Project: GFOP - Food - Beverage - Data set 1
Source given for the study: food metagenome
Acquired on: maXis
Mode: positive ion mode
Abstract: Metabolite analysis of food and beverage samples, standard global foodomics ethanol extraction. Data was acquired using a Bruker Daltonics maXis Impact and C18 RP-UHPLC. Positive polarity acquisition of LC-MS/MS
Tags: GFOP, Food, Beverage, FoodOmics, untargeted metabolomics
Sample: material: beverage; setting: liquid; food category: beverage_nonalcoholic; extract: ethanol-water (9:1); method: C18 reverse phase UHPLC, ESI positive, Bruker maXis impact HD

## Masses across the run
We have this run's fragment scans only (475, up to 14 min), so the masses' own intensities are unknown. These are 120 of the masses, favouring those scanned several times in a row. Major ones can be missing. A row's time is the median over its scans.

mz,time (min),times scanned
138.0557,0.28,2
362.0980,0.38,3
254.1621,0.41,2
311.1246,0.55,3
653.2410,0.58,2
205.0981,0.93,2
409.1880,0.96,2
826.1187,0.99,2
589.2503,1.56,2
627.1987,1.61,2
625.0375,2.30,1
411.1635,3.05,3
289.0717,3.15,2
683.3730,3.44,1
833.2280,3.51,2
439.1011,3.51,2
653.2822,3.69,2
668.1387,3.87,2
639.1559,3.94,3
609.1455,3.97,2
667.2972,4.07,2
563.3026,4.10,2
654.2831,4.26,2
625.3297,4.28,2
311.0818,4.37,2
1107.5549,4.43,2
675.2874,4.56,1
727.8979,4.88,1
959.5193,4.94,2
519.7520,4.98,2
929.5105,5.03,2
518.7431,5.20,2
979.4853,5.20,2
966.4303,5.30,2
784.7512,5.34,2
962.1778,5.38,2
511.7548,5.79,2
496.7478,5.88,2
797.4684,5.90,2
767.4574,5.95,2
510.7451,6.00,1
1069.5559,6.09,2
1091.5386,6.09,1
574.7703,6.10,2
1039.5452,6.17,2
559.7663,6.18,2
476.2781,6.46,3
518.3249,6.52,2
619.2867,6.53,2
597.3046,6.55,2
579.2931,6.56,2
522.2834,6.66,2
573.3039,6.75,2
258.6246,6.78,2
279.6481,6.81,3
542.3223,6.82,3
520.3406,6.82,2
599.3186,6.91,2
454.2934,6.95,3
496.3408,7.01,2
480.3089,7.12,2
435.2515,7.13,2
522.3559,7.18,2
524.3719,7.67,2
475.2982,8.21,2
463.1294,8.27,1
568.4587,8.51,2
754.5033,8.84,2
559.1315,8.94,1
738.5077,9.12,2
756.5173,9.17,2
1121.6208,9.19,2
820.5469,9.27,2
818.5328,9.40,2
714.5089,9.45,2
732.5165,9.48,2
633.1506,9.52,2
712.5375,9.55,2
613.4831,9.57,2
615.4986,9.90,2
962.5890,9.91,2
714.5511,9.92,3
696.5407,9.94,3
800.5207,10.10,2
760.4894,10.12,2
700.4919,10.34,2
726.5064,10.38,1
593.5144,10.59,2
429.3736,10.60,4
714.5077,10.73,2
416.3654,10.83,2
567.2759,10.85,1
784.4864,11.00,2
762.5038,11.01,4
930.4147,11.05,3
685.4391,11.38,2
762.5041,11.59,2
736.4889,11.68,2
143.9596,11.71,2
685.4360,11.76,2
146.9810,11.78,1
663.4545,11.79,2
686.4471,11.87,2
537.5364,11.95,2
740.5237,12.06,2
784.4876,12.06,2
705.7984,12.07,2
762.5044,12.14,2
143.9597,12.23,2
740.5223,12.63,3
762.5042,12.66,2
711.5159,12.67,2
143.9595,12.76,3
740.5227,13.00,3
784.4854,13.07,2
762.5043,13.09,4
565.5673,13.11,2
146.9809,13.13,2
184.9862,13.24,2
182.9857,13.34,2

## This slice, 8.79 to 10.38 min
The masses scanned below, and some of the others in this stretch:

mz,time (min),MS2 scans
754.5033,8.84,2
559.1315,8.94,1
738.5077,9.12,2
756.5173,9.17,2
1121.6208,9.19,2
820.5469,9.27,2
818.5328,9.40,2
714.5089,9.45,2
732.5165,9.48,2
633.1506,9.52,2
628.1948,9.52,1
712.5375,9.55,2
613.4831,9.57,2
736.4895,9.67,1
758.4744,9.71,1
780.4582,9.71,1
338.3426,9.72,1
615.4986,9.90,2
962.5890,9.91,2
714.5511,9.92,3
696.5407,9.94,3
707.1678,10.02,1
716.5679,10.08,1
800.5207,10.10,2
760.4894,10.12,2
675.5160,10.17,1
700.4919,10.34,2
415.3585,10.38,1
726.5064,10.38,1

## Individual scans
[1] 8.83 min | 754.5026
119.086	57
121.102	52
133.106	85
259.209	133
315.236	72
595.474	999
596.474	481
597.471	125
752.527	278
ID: Composition C41H73NO9P+; not identified further. (p = 0.92).
Peak formulas, by exact mass: m/z 119.086 C9H11+ | m/z 121.102 C9H13+

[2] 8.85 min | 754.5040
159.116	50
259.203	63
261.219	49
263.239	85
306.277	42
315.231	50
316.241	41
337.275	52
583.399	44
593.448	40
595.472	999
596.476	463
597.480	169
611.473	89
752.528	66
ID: Composition C41H73NO9P+; not identified further. (p = 0.92). Likely class: Glycerophospholipids.
Peak formulas, by exact mass: m/z 263.239 C18H31O+ | m/z 337.275 C21H37O3+ | m/z 583.399 C29H60O9P+ | m/z 611.473 C39H63O5+

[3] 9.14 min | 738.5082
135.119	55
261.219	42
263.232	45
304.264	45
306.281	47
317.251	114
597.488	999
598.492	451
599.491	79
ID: PE 36:5, C41H72NO8P, [M+H]+; phosphatidylethanolamine by its class-specific fragments.
Peak formulas, by exact mass: m/z 304.264 C20H34NO+ | m/z 306.281 C20H36NO+

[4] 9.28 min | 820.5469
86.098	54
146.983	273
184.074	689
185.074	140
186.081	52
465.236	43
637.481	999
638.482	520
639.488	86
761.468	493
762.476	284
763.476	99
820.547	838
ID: Ion C44H80NNaO9P+, likely [M+Na]+ of C44H80NO9P; structure open. (p = 0.94).
Peak formulas, by exact mass: m/z 86.098 C5H12N+ | m/z 146.983 C2H5NaO4P+ | m/z 820.547 C44H80NNaO9P+ precursor

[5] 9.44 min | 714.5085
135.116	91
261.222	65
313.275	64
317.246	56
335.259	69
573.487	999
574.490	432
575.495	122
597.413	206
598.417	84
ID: [M+H]+ of PE 34:3, C39H72NO8P (rule-based lipid annotation).
Peak formulas, by exact mass: m/z 261.222 C18H29O+ | m/z 313.275 C19H37O3+ | m/z 335.259 C21H35O3+

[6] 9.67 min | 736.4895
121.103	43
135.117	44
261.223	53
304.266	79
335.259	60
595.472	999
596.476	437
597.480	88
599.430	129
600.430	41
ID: Lipid: PE 36:6 (C41H70NO8P, [M+H]+).
Peak formulas, by exact mass: m/z 135.117 C10H15+ | m/z 261.223 C18H29O+ | m/z 304.266 C20H34NO+ | m/z 335.259 C21H35O3+

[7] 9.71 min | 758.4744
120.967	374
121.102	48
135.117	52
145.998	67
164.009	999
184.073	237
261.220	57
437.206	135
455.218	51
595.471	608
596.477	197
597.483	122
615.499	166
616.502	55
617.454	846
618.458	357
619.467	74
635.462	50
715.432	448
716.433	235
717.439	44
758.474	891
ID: Appears at about the same time as scan 6, and the two masses fit one molecule, C41H70NO8P, as [M+H]+ there and [M+Na]+ here. The ion is then C41H70NNaO8P+.
Peak formulas, by exact mass: m/z 121.102 C9H13+ | m/z 135.117 C10H15+ | m/z 145.998 C2H6NNaO3P+ | m/z 164.009 C2H8NNaO4P+ | m/z 261.220 C16H30NaO+ | m/z 455.218 C21H37NaO7P+ | m/z 635.462 C39H65NaO3P+ | m/z 715.432 C39H65NaO8P+ | m/z 716.433 C38H64NNaO8P+ | m/z 758.474 C41H70NNaO8P+ precursor

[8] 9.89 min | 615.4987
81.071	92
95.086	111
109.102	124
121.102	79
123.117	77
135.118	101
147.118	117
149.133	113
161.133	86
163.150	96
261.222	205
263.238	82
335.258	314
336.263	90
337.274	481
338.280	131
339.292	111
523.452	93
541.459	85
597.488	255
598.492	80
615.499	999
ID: Ion formula probably C39H67O5+.
Peak formulas, by exact mass: m/z 95.086 C7H11+ | m/z 109.102 C8H13+ | m/z 121.102 C9H13+ | m/z 123.117 C9H15+ | m/z 135.118 C10H15+ | m/z 147.118 C11H15+ | m/z 149.133 C11H17+ | m/z 161.133 C12H17+ | m/z 261.222 C18H29O+ | m/z 263.238 C18H31O+ | m/z 337.274 C21H37O3+ | m/z 339.292 C21H39O3+ | m/z 523.452 C36H59O2+ | m/z 597.488 C39H65O4+ | m/z 615.499 C39H67O5+ precursor

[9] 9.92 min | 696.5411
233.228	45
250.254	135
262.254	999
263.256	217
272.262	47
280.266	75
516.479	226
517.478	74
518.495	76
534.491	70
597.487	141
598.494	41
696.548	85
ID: Ion C40H74NO8+, likely [M+H]+ of C40H73NO8; structure open. (p = 0.97).
Peak formulas, by exact mass: m/z 233.228 C17H29+ | m/z 250.254 C17H32N+ | m/z 262.254 C18H32N+ | m/z 280.266 C18H34NO+ | m/z 516.479 C34H62NO2+ | m/z 517.478 C38H61+ | m/z 518.495 C34H64NO2+ | m/z 534.491 C34H64NO3+ | m/z 696.548 C40H74NO8+ precursor

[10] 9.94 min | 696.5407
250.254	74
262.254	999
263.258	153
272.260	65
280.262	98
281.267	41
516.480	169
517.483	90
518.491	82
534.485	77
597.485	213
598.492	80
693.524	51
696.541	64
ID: Ion C40H74NO8+, likely [M+H]+ of C40H73NO8; structure open. (p = 0.97).
Peak formulas, by exact mass: m/z 250.254 C17H32N+ | m/z 262.254 C18H32N+ | m/z 272.260 C16H34NO2+ | m/z 516.480 C34H62NO2+ | m/z 517.483 C31H65O5+ | m/z 696.541 C40H74NO8+ precursor

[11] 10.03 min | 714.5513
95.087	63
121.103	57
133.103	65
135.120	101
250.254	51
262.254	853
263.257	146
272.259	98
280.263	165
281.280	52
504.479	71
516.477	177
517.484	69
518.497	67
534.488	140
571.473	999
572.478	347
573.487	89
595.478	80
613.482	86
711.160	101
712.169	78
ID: Tentatively the lipid HexCer 34:2;O3 (C40H75NO9, [M+H]+). (p = 0.56).
Peak formulas, by exact mass: m/z 121.103 C9H13+ | m/z 250.254 C17H32N+ | m/z 262.254 C18H32N+ | m/z 272.259 C16H34NO2+ | m/z 504.479 C33H62NO2+ | m/z 518.497 C34H64NO2+ | m/z 534.488 C34H64NO3+ | m/z 571.473 C37H63O4+

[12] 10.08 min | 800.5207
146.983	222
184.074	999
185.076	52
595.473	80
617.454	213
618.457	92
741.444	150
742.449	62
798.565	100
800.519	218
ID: Composition C44H76NNaO8P+; not identified further. (p = 0.98).
Peak formulas, by exact mass: m/z 146.983 C2H5NaO4P+ | m/z 800.519 C44H76NNaO8P+ precursor

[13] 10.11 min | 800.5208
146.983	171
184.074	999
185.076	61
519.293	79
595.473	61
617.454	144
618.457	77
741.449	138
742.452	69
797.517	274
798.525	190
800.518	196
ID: Composition C44H76NNaO8P+; not identified further. (p = 0.98). Likely class: Glycerophospholipids.
Peak formulas, by exact mass: m/z 146.983 C2H5NaO4P+ | m/z 741.449 C41H67NaO8P+ | m/z 800.518 C44H76NNaO8P+ precursor

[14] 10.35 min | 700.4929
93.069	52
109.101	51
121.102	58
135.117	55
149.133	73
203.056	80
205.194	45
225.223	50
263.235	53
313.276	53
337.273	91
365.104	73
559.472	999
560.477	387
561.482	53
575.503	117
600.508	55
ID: Fragments are those of a phosphatidylethanolamine. Mass fits PE 33:3, C38H70NO8P, as [M+H]+.
Peak formulas, by exact mass: m/z 109.101 C8H13+ | m/z 121.102 C9H13+ | m/z 135.117 C10H15+ | m/z 149.133 C11H17+ | m/z 225.223 C15H29O+ | m/z 313.276 C19H37O3+

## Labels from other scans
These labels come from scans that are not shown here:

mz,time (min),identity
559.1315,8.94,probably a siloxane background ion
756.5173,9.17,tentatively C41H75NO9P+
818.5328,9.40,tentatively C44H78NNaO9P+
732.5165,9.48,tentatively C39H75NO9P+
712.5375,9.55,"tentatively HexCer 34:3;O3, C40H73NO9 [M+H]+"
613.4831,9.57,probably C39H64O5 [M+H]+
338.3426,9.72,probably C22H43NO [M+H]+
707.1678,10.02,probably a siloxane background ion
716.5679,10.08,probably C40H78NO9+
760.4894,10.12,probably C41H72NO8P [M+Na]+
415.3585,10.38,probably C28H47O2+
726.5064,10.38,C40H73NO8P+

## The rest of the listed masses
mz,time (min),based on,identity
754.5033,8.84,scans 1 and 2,C41H73NO9P+
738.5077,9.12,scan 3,"PE 36:5, C41H72NO8P [M+H]+"
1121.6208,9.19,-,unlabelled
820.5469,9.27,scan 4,probably C44H80NO9P [M+Na]+
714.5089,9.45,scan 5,"PE 34:3, C39H72NO8P [M+H]+"
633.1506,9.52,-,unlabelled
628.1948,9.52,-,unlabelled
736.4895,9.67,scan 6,"PE 36:6, C41H70NO8P [M+H]+"
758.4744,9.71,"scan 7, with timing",probably [M+Na]+ of the molecule that gives 736.4895 (PE 36:6)
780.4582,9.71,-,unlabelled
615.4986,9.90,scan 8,tentatively C39H67O5+
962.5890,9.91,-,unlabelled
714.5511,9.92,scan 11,"tentatively HexCer 34:2;O3, C40H75NO9 [M+H]+"
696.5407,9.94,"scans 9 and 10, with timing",probably [M+H-H2O]+ of the molecule that gives 714.5511 (tentatively HexCer 34:2;O3)
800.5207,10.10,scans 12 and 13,C44H76NNaO8P+
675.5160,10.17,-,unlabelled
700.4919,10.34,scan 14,"PE 33:3, C38H70NO8P [M+H]+"

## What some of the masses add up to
- At 9.67 min, 2 masses probably come from one molecule, PE 36:6 (C41H70NO8P): 736.4895 [M+H]+ and 758.4744 [M+Na]+.
- At 9.92 min, 2 masses probably come from one molecule, tentatively HexCer 34:2;O3 (C40H75NO9): 714.5511 [M+H]+ and 696.5407 [M+H-H2O]+.